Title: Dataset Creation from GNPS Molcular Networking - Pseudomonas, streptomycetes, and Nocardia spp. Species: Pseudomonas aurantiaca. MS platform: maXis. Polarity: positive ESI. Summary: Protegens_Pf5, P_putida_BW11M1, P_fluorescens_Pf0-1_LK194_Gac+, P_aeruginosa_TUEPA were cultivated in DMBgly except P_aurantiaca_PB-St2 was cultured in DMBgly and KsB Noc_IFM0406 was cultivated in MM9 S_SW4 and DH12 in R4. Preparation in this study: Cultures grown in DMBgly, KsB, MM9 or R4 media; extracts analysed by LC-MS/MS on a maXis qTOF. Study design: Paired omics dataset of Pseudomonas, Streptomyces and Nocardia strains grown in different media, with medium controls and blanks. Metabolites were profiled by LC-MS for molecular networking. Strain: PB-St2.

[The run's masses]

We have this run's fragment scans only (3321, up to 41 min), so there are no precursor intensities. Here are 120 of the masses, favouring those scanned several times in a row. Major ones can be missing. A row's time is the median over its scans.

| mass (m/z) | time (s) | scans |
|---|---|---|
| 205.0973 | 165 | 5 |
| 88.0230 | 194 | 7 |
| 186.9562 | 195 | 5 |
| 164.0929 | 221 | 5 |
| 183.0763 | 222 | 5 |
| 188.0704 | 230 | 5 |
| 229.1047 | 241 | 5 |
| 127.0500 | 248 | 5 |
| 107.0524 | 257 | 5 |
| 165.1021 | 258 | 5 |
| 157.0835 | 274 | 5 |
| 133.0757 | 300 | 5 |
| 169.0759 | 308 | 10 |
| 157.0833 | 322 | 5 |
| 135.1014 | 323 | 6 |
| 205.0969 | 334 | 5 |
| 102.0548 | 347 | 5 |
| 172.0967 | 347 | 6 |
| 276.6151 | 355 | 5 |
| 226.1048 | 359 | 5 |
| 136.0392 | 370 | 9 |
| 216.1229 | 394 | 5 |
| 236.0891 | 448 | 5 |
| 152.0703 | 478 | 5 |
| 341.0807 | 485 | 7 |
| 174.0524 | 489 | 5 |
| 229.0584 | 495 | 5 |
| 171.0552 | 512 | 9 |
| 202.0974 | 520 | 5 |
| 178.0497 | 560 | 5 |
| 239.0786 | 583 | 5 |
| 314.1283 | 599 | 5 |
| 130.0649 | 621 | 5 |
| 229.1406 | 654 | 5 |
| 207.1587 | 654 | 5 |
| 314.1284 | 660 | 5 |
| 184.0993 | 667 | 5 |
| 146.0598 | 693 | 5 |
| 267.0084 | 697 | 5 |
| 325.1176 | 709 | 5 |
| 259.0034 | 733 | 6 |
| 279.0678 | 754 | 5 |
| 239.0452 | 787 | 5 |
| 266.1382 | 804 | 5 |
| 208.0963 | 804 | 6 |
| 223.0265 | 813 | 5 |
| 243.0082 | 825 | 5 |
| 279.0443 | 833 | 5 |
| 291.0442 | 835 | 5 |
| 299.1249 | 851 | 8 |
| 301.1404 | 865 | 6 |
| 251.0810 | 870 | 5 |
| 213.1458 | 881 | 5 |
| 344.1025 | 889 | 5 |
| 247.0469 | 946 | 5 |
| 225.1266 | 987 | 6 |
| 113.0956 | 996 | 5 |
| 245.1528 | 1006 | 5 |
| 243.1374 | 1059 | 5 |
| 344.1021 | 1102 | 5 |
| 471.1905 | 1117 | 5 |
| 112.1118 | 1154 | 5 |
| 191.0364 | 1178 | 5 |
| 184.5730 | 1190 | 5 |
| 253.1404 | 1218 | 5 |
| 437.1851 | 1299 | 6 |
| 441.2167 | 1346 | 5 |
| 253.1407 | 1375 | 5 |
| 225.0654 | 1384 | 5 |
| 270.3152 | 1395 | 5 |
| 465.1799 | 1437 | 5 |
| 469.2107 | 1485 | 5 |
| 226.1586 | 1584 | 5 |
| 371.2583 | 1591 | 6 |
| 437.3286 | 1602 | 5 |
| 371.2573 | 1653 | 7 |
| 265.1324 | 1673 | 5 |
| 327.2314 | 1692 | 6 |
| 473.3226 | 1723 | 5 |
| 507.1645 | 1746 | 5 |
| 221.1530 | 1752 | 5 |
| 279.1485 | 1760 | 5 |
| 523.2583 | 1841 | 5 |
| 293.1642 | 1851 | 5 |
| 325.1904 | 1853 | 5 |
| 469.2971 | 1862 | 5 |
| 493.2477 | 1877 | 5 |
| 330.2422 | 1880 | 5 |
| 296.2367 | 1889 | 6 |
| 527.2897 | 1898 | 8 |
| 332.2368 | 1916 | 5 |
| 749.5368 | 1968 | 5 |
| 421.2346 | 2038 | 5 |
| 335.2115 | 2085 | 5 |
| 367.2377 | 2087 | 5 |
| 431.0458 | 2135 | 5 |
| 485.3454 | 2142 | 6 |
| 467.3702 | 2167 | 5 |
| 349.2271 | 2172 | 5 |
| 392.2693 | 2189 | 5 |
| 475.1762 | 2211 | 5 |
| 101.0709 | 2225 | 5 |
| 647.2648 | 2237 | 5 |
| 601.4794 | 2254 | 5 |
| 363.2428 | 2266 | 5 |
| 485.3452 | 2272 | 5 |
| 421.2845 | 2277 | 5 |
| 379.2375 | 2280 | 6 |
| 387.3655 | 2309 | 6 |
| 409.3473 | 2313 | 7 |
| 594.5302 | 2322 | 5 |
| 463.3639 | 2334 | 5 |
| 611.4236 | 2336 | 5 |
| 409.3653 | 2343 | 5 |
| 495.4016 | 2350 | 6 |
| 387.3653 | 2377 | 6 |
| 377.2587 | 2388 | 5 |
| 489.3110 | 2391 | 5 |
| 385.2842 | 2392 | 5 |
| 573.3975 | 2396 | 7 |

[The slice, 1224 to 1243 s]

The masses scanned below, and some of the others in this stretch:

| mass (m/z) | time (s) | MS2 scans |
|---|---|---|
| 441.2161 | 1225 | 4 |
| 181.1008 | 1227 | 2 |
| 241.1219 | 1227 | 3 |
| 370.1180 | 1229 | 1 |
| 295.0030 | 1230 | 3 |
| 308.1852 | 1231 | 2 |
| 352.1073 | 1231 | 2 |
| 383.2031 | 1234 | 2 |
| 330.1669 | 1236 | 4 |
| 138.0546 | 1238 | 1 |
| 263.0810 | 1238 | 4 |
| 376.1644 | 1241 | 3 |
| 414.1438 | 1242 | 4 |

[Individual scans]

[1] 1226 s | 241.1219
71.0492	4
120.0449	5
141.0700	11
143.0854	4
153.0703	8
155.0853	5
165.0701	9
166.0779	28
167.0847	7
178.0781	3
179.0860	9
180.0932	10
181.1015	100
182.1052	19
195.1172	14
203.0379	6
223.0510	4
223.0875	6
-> Ion formula C16H17O2+; adduct and structure open. (p = 1.00).
Fragment ions:
  141.0700 = C11H9+ loss of C5H8O2
  153.0703 = C12H9+ loss of C4H8O2
  155.0853 = C12H11+ loss of C4H6O2
  165.0701 = C13H9+ loss of C3H8O2
  166.0779 = C13H10+•
  167.0847 = C13H11+ loss of C3H6O2
  179.0860 = C14H11+ loss of C2H6O2
  180.0932 = C14H12+•
  181.1015 = C14H13+ loss of C2H4O2
  195.1172 = C15H15+ loss of CH2O2

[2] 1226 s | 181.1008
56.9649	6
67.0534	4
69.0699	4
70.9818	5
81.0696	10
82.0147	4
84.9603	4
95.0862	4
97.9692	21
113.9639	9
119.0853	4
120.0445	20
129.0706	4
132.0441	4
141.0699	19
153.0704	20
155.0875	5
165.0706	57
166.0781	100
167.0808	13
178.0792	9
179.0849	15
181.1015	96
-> Ion formula C14H13+; adduct and structure open. (p = 1.00).
Fragment ions:
  81.0696 = C6H9+ loss of C8H4
  129.0706 = C10H9+ loss of C4H4
  141.0699 = C11H9+ loss of C3H4
  153.0704 = C12H9+ loss of C2H4
  165.0706 = C13H9+ loss of CH4
  166.0781 = C13H10+•
  181.1015 = C14H13+ (precursor)

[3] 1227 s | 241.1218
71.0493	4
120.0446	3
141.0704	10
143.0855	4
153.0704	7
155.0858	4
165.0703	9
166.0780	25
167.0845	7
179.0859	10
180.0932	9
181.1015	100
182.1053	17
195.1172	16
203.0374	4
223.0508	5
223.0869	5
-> Ion formula C16H17O2+; adduct and structure open. (p = 1.00).
Fragment ions:
  71.0493 = C4H7O+ loss of C12H10O
  141.0704 = C11H9+ loss of C5H8O2
  143.0855 = C11H11+ loss of C5H6O2
  153.0704 = C12H9+ loss of C4H8O2
  165.0703 = C13H9+ loss of C3H8O2
  166.0780 = C13H10+•
  179.0859 = C14H11+ loss of C2H6O2
  181.1015 = C14H13+ loss of C2H4O2
  195.1172 = C15H15+ loss of CH2O2

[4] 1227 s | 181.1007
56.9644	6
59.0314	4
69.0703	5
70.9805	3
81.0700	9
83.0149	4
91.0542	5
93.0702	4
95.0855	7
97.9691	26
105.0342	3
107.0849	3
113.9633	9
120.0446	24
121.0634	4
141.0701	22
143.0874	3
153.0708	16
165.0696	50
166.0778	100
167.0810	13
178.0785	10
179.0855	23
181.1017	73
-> Ion formula C14H13+; adduct and structure open. (p = 1.00).
Fragment ions:
  81.0700 = C6H9+ loss of C8H4
  91.0542 = C7H7+ loss of C7H6
  141.0701 = C11H9+ loss of C3H4
  153.0708 = C12H9+ loss of C2H4
  165.0696 = C13H9+ loss of CH4
  166.0778 = C13H10+•
  181.1017 = C14H13+ (precursor)

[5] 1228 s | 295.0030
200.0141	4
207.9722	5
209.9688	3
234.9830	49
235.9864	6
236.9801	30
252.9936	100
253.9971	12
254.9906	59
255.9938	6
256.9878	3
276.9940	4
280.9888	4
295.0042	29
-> Precursor loses C2H2O to 252.9936, C2H4O2 to 234.9830. No formula scored well. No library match.

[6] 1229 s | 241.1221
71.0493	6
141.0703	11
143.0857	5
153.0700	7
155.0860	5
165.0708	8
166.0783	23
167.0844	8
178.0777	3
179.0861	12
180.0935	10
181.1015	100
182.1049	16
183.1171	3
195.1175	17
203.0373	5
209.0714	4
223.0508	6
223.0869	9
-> Ion formula C16H17O2+; adduct and structure open. (p = 1.00).
Fragment ions:
  71.0493 = C4H7O+ loss of C12H10O
  141.0703 = C11H9+ loss of C5H8O2
  143.0857 = C11H11+ loss of C5H6O2
  153.0700 = C12H9+ loss of C4H8O2
  155.0860 = C12H11+ loss of C4H6O2
  165.0708 = C13H9+ loss of C3H8O2
  166.0783 = C13H10+•
  179.0861 = C14H11+ loss of C2H6O2
  180.0935 = C14H12+•
  181.1015 = C14H13+ loss of C2H4O2
  195.1175 = C15H15+ loss of CH2O2

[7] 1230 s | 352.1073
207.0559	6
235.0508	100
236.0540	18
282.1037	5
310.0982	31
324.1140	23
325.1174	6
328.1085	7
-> Precursor loses CO to 324.1140, C2H2O to 310.0982. Tentative formulas, best first: C22H14N3O2+, score 0.40. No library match.

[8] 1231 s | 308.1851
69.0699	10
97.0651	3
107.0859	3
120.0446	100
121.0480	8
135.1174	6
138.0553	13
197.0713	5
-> Ion formula probably C17H26NO4+. (p = 0.65).
Fragment ions:
  69.0699 = C5H9+
  120.0446 = C7H6NO+ loss of C10H20O3
  135.1174 = C10H15+ loss of C7H11NO4
  138.0553 = C7H8NO2+ loss of C10H18O2

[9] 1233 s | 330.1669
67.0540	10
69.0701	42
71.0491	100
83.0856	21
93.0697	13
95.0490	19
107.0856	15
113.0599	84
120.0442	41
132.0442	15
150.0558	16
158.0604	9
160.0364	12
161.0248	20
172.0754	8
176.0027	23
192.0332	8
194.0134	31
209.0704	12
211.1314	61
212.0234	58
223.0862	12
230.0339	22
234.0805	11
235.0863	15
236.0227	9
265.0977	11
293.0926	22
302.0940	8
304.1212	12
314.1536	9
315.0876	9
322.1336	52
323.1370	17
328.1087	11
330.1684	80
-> C17H25NNaO4+; most likely C17H25NO4 as [M+Na]+. No structure assigned. (p = 0.95).
Fragment ions:
  67.0540 = C5H7+
  69.0701 = C5H9+
  71.0491 = C4H7O+
  83.0856 = C6H11+
  93.0697 = C7H9+
  95.0490 = C6H7O+
  107.0856 = C8H11+
  113.0599 = C6H9O2+
  120.0442 = C7H6NO+
  132.0442 = C8H6NO+ loss of C9H19NaO3
  150.0558 = C8H8NO2+ loss of C9H17NaO2
  158.0604 = C10H8NO+
  160.0364 = C7H7NNaO2+ loss of C10H18O2
  172.0754 = C11H10NO+
  211.1314 = C10H20NaO3+ loss of C7H5NO
  330.1684 = C17H25NNaO4+ (precursor)

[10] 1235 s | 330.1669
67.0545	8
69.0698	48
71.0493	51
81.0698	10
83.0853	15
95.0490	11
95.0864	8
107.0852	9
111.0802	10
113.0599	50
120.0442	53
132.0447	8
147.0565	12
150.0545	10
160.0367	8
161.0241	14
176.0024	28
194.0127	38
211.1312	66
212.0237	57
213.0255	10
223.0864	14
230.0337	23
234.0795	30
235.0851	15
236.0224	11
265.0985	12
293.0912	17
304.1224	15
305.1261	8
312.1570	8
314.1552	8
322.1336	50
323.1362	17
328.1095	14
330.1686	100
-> C17H25NNaO4+; most likely C17H25NO4 as [M+Na]+. No structure assigned.

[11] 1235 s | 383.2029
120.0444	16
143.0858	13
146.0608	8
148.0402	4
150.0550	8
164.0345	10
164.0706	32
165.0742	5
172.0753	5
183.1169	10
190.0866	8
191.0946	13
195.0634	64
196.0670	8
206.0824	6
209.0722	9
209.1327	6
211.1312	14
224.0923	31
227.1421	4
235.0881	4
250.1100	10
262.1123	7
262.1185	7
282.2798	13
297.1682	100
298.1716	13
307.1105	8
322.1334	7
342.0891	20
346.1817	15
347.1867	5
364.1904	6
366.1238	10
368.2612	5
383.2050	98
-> Reads as calcium adduct ion (CaC18H35N2O2S+). (p = 0.59)

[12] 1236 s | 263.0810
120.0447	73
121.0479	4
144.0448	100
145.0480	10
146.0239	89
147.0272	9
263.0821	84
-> C16H11N2O2+; most likely C16H10N2O2 as [M+H]+. No structure assigned. (p = 0.93).
Structure candidates, most likely first:
  2-(1H-Indol-3-yl)-4H-benzo[d][1,3]oxazin-4-one, O=c1oc(-c2c[nH]c3ccccc23)nc2ccccc12 as [M+H]+ 0.48
  2-(1H-Indole-3-carboxamido)benzoic acid, O=C(O)c1ccccc1NC(=O)c1c[nH]c2ccccc12 as [M+H-H2O]+ 0.14
  something else 0.38
Fragment ions:
  120.0447 = C7H6NO+ loss of C9H5NO
  144.0448 = C9H6NO+ loss of C7H5NO
  263.0821 = C16H11N2O2+ (precursor)

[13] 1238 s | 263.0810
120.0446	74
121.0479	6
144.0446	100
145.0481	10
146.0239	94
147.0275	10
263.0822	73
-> C16H11N2O2+; most likely C16H10N2O2 as [M+H]+. No structure assigned. (p = 0.93).
Structure candidates, most likely first:
  2-(1H-Indol-3-yl)-4H-benzo[d][1,3]oxazin-4-one, O=c1oc(-c2c[nH]c3ccccc23)nc2ccccc12 as [M+H]+ 0.48
  2-(1H-Indole-3-carboxamido)benzoic acid, O=C(O)c1ccccc1NC(=O)c1c[nH]c2ccccc12 as [M+H-H2O]+ 0.14
  something else 0.38
Fragment ions:
  120.0446 = C7H6NO+ loss of C9H5NO
  144.0446 = C9H6NO+ loss of C7H5NO
  263.0822 = C16H11N2O2+ (precursor)

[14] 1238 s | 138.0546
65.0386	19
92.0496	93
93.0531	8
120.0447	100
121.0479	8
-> Ion formula C7H8NO2+; adduct and structure open. (p = 1.00). Class: Benzene and substituted derivatives.
Fragment ions:
  65.0386 = C5H5+ loss of C2H3NO2
  92.0496 = C6H6N+ loss of CH2O2
  120.0447 = C7H6NO+ loss of H2O

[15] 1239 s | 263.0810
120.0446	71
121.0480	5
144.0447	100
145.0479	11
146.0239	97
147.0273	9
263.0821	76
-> Ion formula C16H11N2O2+; adduct and structure open. (p = 0.99).
Fragment ions:
  120.0446 = C7H6NO+ loss of C9H5NO
  144.0447 = C9H6NO+ loss of C7H5NO
  263.0821 = C16H11N2O2+ (precursor)

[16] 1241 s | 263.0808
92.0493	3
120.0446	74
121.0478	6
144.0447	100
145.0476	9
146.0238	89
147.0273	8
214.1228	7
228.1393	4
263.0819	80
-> Ion formula C16H11N2O2+; adduct and structure open. (p = 0.99).
Fragment ions:
  120.0446 = C7H6NO+ loss of C9H5NO
  144.0447 = C9H6NO+ loss of C7H5NO
  263.0819 = C16H11N2O2+ (precursor)

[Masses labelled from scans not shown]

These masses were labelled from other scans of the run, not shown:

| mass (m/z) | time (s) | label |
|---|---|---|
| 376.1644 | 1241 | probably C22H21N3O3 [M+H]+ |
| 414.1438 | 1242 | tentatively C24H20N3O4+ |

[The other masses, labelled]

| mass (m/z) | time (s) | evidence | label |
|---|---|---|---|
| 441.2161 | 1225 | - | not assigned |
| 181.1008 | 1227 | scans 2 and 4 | C14H13+ |
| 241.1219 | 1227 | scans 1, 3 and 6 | C16H17O2+ |
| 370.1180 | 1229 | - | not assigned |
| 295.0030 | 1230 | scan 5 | not assigned |
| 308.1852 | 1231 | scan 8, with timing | probably [M+H]+ of the molecule that gives 330.1669 (C17H25NO4) |
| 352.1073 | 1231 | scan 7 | not assigned |
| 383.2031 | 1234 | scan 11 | probably a calcium adduct ion |
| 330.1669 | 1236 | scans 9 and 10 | probably C17H25NO4 [M+Na]+ |
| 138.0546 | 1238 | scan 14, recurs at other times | C7H8NO2+ (perhaps background, or a peak's tail) |
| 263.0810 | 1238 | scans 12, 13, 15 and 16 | probably C16H10N2O2 [M+H]+ |

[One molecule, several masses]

- At 1236 s, 2 masses probably come from one molecule, C17H25NO4: 330.1669 [M+Na]+ and 308.1852 [M+H]+.